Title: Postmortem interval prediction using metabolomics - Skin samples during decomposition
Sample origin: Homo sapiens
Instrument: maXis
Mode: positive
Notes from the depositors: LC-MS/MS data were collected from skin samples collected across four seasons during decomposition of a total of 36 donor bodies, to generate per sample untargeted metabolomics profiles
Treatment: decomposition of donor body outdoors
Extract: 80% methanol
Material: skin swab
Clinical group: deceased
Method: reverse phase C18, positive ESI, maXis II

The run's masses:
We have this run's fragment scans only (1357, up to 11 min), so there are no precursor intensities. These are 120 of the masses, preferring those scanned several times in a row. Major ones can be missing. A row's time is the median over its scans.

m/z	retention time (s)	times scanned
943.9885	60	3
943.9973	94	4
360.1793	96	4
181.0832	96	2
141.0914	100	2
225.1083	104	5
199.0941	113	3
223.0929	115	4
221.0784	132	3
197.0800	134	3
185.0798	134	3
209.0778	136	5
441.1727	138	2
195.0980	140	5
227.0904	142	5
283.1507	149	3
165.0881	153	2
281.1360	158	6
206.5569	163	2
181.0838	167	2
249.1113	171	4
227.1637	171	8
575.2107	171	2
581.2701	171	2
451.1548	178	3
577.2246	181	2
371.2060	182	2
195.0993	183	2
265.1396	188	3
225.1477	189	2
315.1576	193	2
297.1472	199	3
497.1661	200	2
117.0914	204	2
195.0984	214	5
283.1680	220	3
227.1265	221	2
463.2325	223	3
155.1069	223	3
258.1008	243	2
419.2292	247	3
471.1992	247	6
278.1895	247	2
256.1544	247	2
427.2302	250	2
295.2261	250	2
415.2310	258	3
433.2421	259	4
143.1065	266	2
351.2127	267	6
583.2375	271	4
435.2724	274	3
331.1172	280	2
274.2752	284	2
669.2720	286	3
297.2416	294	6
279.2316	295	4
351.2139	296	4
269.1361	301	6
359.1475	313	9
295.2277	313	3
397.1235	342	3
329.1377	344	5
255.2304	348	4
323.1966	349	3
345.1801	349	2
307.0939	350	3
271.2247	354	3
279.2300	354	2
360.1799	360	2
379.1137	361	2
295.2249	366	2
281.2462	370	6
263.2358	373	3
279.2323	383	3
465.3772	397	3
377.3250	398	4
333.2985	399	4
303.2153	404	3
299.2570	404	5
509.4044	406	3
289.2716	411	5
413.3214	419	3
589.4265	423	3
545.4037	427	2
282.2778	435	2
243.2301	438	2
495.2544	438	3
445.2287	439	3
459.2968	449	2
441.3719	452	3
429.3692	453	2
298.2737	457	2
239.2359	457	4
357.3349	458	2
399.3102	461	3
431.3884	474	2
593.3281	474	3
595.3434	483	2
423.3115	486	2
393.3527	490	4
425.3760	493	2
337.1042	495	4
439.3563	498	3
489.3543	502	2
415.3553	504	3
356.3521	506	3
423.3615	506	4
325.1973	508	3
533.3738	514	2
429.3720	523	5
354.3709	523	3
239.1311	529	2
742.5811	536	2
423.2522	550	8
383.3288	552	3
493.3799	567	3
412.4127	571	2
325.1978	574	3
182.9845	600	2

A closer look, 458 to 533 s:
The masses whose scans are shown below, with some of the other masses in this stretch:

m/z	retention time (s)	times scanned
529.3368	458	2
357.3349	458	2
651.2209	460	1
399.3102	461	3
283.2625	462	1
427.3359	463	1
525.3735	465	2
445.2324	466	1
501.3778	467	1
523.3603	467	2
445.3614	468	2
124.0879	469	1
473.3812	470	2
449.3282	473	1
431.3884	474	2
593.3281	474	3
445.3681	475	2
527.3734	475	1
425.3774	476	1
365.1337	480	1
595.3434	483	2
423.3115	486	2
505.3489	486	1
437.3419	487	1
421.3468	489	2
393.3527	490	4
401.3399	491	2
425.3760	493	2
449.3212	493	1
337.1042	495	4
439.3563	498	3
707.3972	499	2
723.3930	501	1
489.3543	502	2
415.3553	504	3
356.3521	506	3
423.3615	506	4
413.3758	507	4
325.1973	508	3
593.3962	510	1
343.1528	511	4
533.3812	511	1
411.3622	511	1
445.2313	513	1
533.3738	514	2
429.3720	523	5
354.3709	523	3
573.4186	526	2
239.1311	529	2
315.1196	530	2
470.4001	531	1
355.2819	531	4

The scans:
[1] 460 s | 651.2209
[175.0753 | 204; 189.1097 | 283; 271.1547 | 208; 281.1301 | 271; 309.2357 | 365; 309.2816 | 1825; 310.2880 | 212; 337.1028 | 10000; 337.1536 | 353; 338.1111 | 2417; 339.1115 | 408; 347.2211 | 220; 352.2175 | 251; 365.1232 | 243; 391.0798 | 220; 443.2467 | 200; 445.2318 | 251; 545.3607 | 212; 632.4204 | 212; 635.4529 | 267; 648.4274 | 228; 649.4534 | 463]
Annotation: Ion formula C36H36NaO10+; adduct and structure open.

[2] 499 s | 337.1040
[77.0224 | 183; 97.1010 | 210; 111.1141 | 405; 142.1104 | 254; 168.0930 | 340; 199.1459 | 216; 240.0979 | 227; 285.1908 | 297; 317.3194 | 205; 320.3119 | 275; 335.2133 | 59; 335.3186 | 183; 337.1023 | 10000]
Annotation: Best ion formula, uncertain: C18H18NaO5+. This ion alone may not settle the call.

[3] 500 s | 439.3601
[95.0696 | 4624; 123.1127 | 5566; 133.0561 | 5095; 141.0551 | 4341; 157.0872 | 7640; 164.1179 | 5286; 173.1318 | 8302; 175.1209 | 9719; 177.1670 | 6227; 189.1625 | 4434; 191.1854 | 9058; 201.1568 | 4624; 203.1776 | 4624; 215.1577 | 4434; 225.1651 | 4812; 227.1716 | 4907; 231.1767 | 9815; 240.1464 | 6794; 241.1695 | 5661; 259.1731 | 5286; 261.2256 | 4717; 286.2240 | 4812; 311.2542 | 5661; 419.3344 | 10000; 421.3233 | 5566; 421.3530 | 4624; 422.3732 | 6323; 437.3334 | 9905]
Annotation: Best ion formula, uncertain: C30H47O2+. A better scan would help confirm this. Much of the strong signal is not assigned to this ion.

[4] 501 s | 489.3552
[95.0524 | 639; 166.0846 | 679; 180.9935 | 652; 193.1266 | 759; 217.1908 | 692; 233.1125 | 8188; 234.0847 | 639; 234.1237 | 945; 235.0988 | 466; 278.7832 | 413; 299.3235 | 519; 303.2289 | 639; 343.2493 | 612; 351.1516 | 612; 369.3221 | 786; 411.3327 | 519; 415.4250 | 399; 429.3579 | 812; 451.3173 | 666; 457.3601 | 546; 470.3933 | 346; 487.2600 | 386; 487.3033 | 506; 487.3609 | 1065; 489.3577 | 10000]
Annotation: Ion C28H50NaO5+, likely [M+Na]+ of C28H50O5; structure open. A better scan would help confirm this.
Peak assignments: 233.1125: C12H18NaO3+ | 429.3579: C25H49O5+ | 489.3577: precursor

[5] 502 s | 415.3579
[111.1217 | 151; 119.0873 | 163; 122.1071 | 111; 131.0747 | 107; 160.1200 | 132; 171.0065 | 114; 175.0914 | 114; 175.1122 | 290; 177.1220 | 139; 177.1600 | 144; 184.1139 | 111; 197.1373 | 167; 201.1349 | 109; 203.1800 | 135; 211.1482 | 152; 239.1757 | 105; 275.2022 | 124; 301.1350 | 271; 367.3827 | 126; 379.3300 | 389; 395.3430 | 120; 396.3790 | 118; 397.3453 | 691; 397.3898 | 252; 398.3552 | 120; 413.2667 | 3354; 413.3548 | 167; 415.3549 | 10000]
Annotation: Best ion formula, uncertain: C28H47O2+. A better scan would help confirm this.

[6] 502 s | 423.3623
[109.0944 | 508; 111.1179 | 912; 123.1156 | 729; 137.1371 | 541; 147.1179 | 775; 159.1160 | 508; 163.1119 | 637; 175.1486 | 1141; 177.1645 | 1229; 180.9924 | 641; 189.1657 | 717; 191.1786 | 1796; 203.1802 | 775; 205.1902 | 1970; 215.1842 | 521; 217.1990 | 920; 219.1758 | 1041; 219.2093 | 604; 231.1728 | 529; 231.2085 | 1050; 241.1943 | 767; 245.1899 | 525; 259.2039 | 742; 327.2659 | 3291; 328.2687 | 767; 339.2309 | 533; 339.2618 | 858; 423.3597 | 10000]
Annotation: Ion C30H47O+, likely [M+H]+ of C30H46O; structure open. A better scan would help confirm this.
Peak assignments: 111.1179: C8H15+ | 123.1156: C9H15+ | 147.1179: C11H15+ | 159.1160: C12H15+ | 163.1119: C11H15O+ | 175.1486: C13H19+ | 177.1645: C13H21+ | 189.1657: C14H21+ | 191.1786: C14H23+ | 203.1802: C15H23+ | 219.1758: C15H23O+ | 219.2093: C16H27+ | 231.1728: C16H23O+ | 231.2085: C17H27+ | 241.1943: C18H25+ | 245.1899: C17H25O+ | 259.2039: C18H27O+ | 327.2659: C23H35O+ | 423.3597: precursor

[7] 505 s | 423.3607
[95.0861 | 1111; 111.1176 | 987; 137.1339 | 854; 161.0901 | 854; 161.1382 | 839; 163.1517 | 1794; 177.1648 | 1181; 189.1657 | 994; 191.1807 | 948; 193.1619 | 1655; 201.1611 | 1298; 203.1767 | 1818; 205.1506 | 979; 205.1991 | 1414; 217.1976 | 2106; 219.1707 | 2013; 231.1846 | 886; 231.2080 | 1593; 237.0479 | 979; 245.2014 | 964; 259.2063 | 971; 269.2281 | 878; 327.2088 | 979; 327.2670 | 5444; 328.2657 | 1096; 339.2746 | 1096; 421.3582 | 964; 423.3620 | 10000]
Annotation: Best ion formula, uncertain: C30H47O+. A better scan would help confirm this.

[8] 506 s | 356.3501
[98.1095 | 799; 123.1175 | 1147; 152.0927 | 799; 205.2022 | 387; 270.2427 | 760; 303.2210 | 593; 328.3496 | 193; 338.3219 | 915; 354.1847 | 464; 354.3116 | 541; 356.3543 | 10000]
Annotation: Ion formula C22H46NO2+; adduct and structure open. A better scan would help confirm this.
Peak assignments: 123.1175: C9H15+ | 270.2427: C16H32NO2+ | 356.3543: precursor
Chance of each structure: Phytyl acetate, CC(=O)OCC=C(C)CCCC(C)CCCC(C)CCCC(C)C as [M+NH4]+ 17% | C=CC(C)(CCCC(C)CCCC(C)CCCC(C)C)OC(C)=O as [M+NH4]+ 3% | N-butyl-12-hydroxyoctadecanamide, CCCCCCC(O)CCCCCCCCCCC(=O)NCCCC as [M+H]+ 3% | other 77%

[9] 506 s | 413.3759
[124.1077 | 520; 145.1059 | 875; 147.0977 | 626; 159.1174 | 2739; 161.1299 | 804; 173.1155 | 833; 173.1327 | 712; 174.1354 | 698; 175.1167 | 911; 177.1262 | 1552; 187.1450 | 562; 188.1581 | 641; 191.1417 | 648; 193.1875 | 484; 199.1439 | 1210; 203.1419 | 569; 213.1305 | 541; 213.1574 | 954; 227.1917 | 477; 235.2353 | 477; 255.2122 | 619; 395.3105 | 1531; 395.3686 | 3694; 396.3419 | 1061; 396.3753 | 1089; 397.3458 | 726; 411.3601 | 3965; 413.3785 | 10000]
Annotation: Best ion formula, uncertain: C29H49O+.

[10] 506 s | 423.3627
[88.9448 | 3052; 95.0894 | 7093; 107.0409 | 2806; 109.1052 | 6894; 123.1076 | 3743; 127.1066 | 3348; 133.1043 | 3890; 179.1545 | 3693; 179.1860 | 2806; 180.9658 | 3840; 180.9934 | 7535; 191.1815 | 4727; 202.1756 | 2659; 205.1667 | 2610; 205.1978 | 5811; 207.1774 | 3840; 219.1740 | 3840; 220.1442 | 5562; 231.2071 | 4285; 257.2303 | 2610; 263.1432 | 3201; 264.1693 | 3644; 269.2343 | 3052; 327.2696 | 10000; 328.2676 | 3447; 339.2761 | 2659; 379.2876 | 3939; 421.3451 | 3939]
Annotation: Formula: undetermined. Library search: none.

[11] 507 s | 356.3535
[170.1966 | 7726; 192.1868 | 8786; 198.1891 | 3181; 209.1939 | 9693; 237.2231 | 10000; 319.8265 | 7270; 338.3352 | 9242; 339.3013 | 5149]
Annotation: Best ion formula, uncertain: C22H46NO2+. A better scan would help confirm this.

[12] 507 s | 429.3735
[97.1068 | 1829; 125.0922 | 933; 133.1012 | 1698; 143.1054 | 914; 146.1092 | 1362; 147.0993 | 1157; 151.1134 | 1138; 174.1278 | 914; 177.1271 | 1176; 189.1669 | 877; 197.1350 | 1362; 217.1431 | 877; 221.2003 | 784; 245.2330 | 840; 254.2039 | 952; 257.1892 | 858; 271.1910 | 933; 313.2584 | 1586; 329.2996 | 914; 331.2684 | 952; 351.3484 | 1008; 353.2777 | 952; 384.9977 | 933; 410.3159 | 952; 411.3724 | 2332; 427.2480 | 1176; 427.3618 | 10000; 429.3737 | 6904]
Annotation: Best ion formula, uncertain: C29H49O2+. A better scan would help confirm this. Much of the strong signal is not assigned to this ion.

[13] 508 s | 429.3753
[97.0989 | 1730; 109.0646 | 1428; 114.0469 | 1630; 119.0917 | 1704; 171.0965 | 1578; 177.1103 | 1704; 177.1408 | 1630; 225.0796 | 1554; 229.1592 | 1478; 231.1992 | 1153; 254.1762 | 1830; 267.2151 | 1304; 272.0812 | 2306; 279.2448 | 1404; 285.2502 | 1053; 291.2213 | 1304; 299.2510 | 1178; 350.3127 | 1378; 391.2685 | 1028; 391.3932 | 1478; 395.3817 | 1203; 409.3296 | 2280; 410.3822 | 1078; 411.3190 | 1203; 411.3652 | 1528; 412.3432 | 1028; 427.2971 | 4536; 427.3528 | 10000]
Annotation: Best ion formula, uncertain: C29H49O2+. A better scan would help confirm this. Much of the strong signal is not assigned to this ion.

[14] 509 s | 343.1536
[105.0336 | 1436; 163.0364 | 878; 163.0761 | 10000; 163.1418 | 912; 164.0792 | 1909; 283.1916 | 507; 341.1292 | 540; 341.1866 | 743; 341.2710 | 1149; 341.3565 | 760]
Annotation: Likely Di(propylene glycol) dibenzoate, CC(COCC(C)OC(=O)c1ccccc1)OC(=O)c1ccccc1 (C20H22O5, [M+H]+). A better scan would help confirm this.
Peak assignments: 105.0336: C7H5O+ benzoyl | 163.0761: C10H11O2+
Chance of each structure for C20H22O5 [M+H]+: Di(propylene glycol) dibenzoate, CC(COCC(C)OC(=O)c1ccccc1)OC(=O)c1ccccc1 76% | 2-(2-benzoyloxypropoxy)propyl benzoate, CC(COC(=O)c1ccccc1)OCC(C)OC(=O)c1ccccc1 4% | 3-(3-benzoyloxypropoxy)propyl benzoate, O=C(OCCCOCCCOC(=O)c1ccccc1)c1ccccc1 3% | other 17%

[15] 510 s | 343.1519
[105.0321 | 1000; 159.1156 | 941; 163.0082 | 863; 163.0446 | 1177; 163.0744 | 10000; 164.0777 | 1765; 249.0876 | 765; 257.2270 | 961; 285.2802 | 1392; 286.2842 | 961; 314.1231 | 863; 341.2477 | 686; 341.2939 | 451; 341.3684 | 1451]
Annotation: Likely Di(propylene glycol) dibenzoate, CC(COCC(C)OC(=O)c1ccccc1)OC(=O)c1ccccc1 (C20H22O5, [M+H]+).
Peak assignments: 105.0321: C7H5O+ benzoyl | 159.1156: C12H15+ | 163.0744: C10H11O2+
Chance of each structure for C20H22O5 [M+H]+: Di(propylene glycol) dibenzoate, CC(COCC(C)OC(=O)c1ccccc1)OC(=O)c1ccccc1 83% | other 17%

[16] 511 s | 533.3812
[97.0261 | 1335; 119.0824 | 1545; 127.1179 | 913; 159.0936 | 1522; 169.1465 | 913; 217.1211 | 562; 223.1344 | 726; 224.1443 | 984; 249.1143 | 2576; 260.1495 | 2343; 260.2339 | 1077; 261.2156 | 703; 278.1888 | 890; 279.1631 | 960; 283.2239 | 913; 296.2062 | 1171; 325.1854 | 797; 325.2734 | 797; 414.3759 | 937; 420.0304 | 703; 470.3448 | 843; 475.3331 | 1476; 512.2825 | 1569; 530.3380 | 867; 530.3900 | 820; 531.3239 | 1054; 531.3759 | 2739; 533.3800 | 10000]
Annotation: Ion formula C30H54NaO6+; adduct and structure open. This ion alone may not settle the call.

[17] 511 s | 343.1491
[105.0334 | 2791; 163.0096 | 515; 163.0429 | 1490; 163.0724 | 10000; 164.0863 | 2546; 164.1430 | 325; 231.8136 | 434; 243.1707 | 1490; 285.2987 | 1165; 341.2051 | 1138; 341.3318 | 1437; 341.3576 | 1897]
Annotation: Best ion formula, uncertain: C20H23O5+. A better scan would help confirm this. Much of the strong signal is not assigned to this ion.

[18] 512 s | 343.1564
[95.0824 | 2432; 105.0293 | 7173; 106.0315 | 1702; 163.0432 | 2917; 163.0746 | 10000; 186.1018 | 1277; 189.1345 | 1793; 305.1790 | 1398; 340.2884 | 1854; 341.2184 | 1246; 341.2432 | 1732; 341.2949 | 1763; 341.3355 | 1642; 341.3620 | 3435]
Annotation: Best ion formula, uncertain: C20H23O5+. A better scan would help confirm this. Much of the strong signal is not assigned to this ion.

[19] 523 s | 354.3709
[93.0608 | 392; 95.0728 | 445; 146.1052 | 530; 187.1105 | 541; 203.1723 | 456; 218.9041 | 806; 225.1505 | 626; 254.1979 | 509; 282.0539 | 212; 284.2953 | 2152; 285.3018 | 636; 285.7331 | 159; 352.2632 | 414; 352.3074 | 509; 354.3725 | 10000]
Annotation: Best ion formula, uncertain: C23H48NO+. A better scan would help confirm this.

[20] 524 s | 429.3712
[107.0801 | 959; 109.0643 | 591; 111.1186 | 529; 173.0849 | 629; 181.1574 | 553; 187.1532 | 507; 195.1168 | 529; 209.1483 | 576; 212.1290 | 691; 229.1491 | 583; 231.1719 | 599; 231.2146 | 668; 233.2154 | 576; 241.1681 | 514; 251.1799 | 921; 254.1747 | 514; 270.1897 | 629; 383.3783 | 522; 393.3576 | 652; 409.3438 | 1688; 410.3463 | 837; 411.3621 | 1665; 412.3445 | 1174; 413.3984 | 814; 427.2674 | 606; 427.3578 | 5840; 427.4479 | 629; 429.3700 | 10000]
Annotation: Best ion formula, uncertain: C29H49O2+. A better scan would help confirm this.

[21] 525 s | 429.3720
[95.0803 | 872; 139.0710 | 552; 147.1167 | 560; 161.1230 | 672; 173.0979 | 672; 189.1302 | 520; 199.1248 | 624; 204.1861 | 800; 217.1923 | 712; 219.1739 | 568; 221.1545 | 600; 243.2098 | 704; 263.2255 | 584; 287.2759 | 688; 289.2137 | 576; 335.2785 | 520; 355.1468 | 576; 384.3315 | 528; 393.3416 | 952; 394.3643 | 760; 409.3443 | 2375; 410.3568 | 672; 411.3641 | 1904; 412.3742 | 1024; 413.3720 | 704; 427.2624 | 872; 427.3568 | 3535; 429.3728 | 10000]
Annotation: Best ion formula, uncertain: C29H49O2+.

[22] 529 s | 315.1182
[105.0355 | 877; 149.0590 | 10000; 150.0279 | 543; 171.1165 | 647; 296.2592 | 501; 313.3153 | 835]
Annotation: Tentatively Diethylene glycol dibenzoate, O=C(OCCOCCOC(=O)c1ccccc1)c1ccccc1 (C18H18O5, [M+H]+). Likely class: Benzene and substituted derivatives.
Peak assignments: 149.0590: C9H9O2+ | 171.1165: C13H15+
Chance of each structure for C18H18O5 [M+H]+: Diethylene glycol dibenzoate, O=C(OCCOCCOC(=O)c1ccccc1)c1ccccc1 58% | other 42%

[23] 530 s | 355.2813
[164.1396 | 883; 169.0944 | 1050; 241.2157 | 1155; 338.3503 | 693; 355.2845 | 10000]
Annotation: Best ion formula, uncertain: C21H39O4+. A better scan would help confirm this.

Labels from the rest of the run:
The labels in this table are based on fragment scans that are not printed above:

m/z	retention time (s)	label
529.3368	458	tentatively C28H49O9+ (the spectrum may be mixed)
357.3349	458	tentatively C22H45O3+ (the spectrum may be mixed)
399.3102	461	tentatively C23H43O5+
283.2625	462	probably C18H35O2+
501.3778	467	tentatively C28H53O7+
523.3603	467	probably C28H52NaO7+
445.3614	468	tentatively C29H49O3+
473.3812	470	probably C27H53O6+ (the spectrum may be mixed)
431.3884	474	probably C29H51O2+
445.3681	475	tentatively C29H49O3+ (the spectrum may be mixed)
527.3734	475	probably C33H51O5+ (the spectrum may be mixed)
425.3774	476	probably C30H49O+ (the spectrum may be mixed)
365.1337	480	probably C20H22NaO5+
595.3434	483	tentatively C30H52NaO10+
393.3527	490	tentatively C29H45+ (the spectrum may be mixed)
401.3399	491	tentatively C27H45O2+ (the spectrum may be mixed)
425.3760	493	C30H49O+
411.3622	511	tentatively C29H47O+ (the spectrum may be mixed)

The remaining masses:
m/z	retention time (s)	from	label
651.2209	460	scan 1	C36H36NaO10+
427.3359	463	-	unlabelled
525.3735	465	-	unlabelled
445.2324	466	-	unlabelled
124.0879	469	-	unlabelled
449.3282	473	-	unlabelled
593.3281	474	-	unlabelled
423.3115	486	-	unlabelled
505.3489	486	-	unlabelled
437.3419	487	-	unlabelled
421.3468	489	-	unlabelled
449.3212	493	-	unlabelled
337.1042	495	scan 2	tentatively C18H18NaO5+
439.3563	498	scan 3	tentatively C30H47O2+ (the spectrum may be mixed)
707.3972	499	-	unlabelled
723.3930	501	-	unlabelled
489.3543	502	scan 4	probably C28H50O5 [M+Na]+
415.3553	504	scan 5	tentatively C28H47O2+
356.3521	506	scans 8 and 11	probably C22H46NO2+
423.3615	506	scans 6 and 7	probably C30H46O [M+H]+
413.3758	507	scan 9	tentatively C29H49O+
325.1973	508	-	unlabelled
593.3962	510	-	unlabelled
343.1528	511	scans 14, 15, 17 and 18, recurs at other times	likely Di(propylene glycol) dibenzoate, C20H22O5 [M+H]+, usually a lab contaminant (perhaps background, or a peak's tail)
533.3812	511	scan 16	probably C30H54NaO6+
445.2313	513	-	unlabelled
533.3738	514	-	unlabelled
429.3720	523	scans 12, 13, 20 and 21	tentatively C29H49O2+ (the spectrum may be mixed)
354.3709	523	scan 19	tentatively C23H48NO+
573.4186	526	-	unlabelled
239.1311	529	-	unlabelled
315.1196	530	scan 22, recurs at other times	tentatively Diethylene glycol dibenzoate, C18H18O5 [M+H]+, usually a lab contaminant (perhaps background, or a peak's tail)
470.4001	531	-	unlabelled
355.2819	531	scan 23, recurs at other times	tentatively C21H39O4+ (perhaps background, or a peak's tail)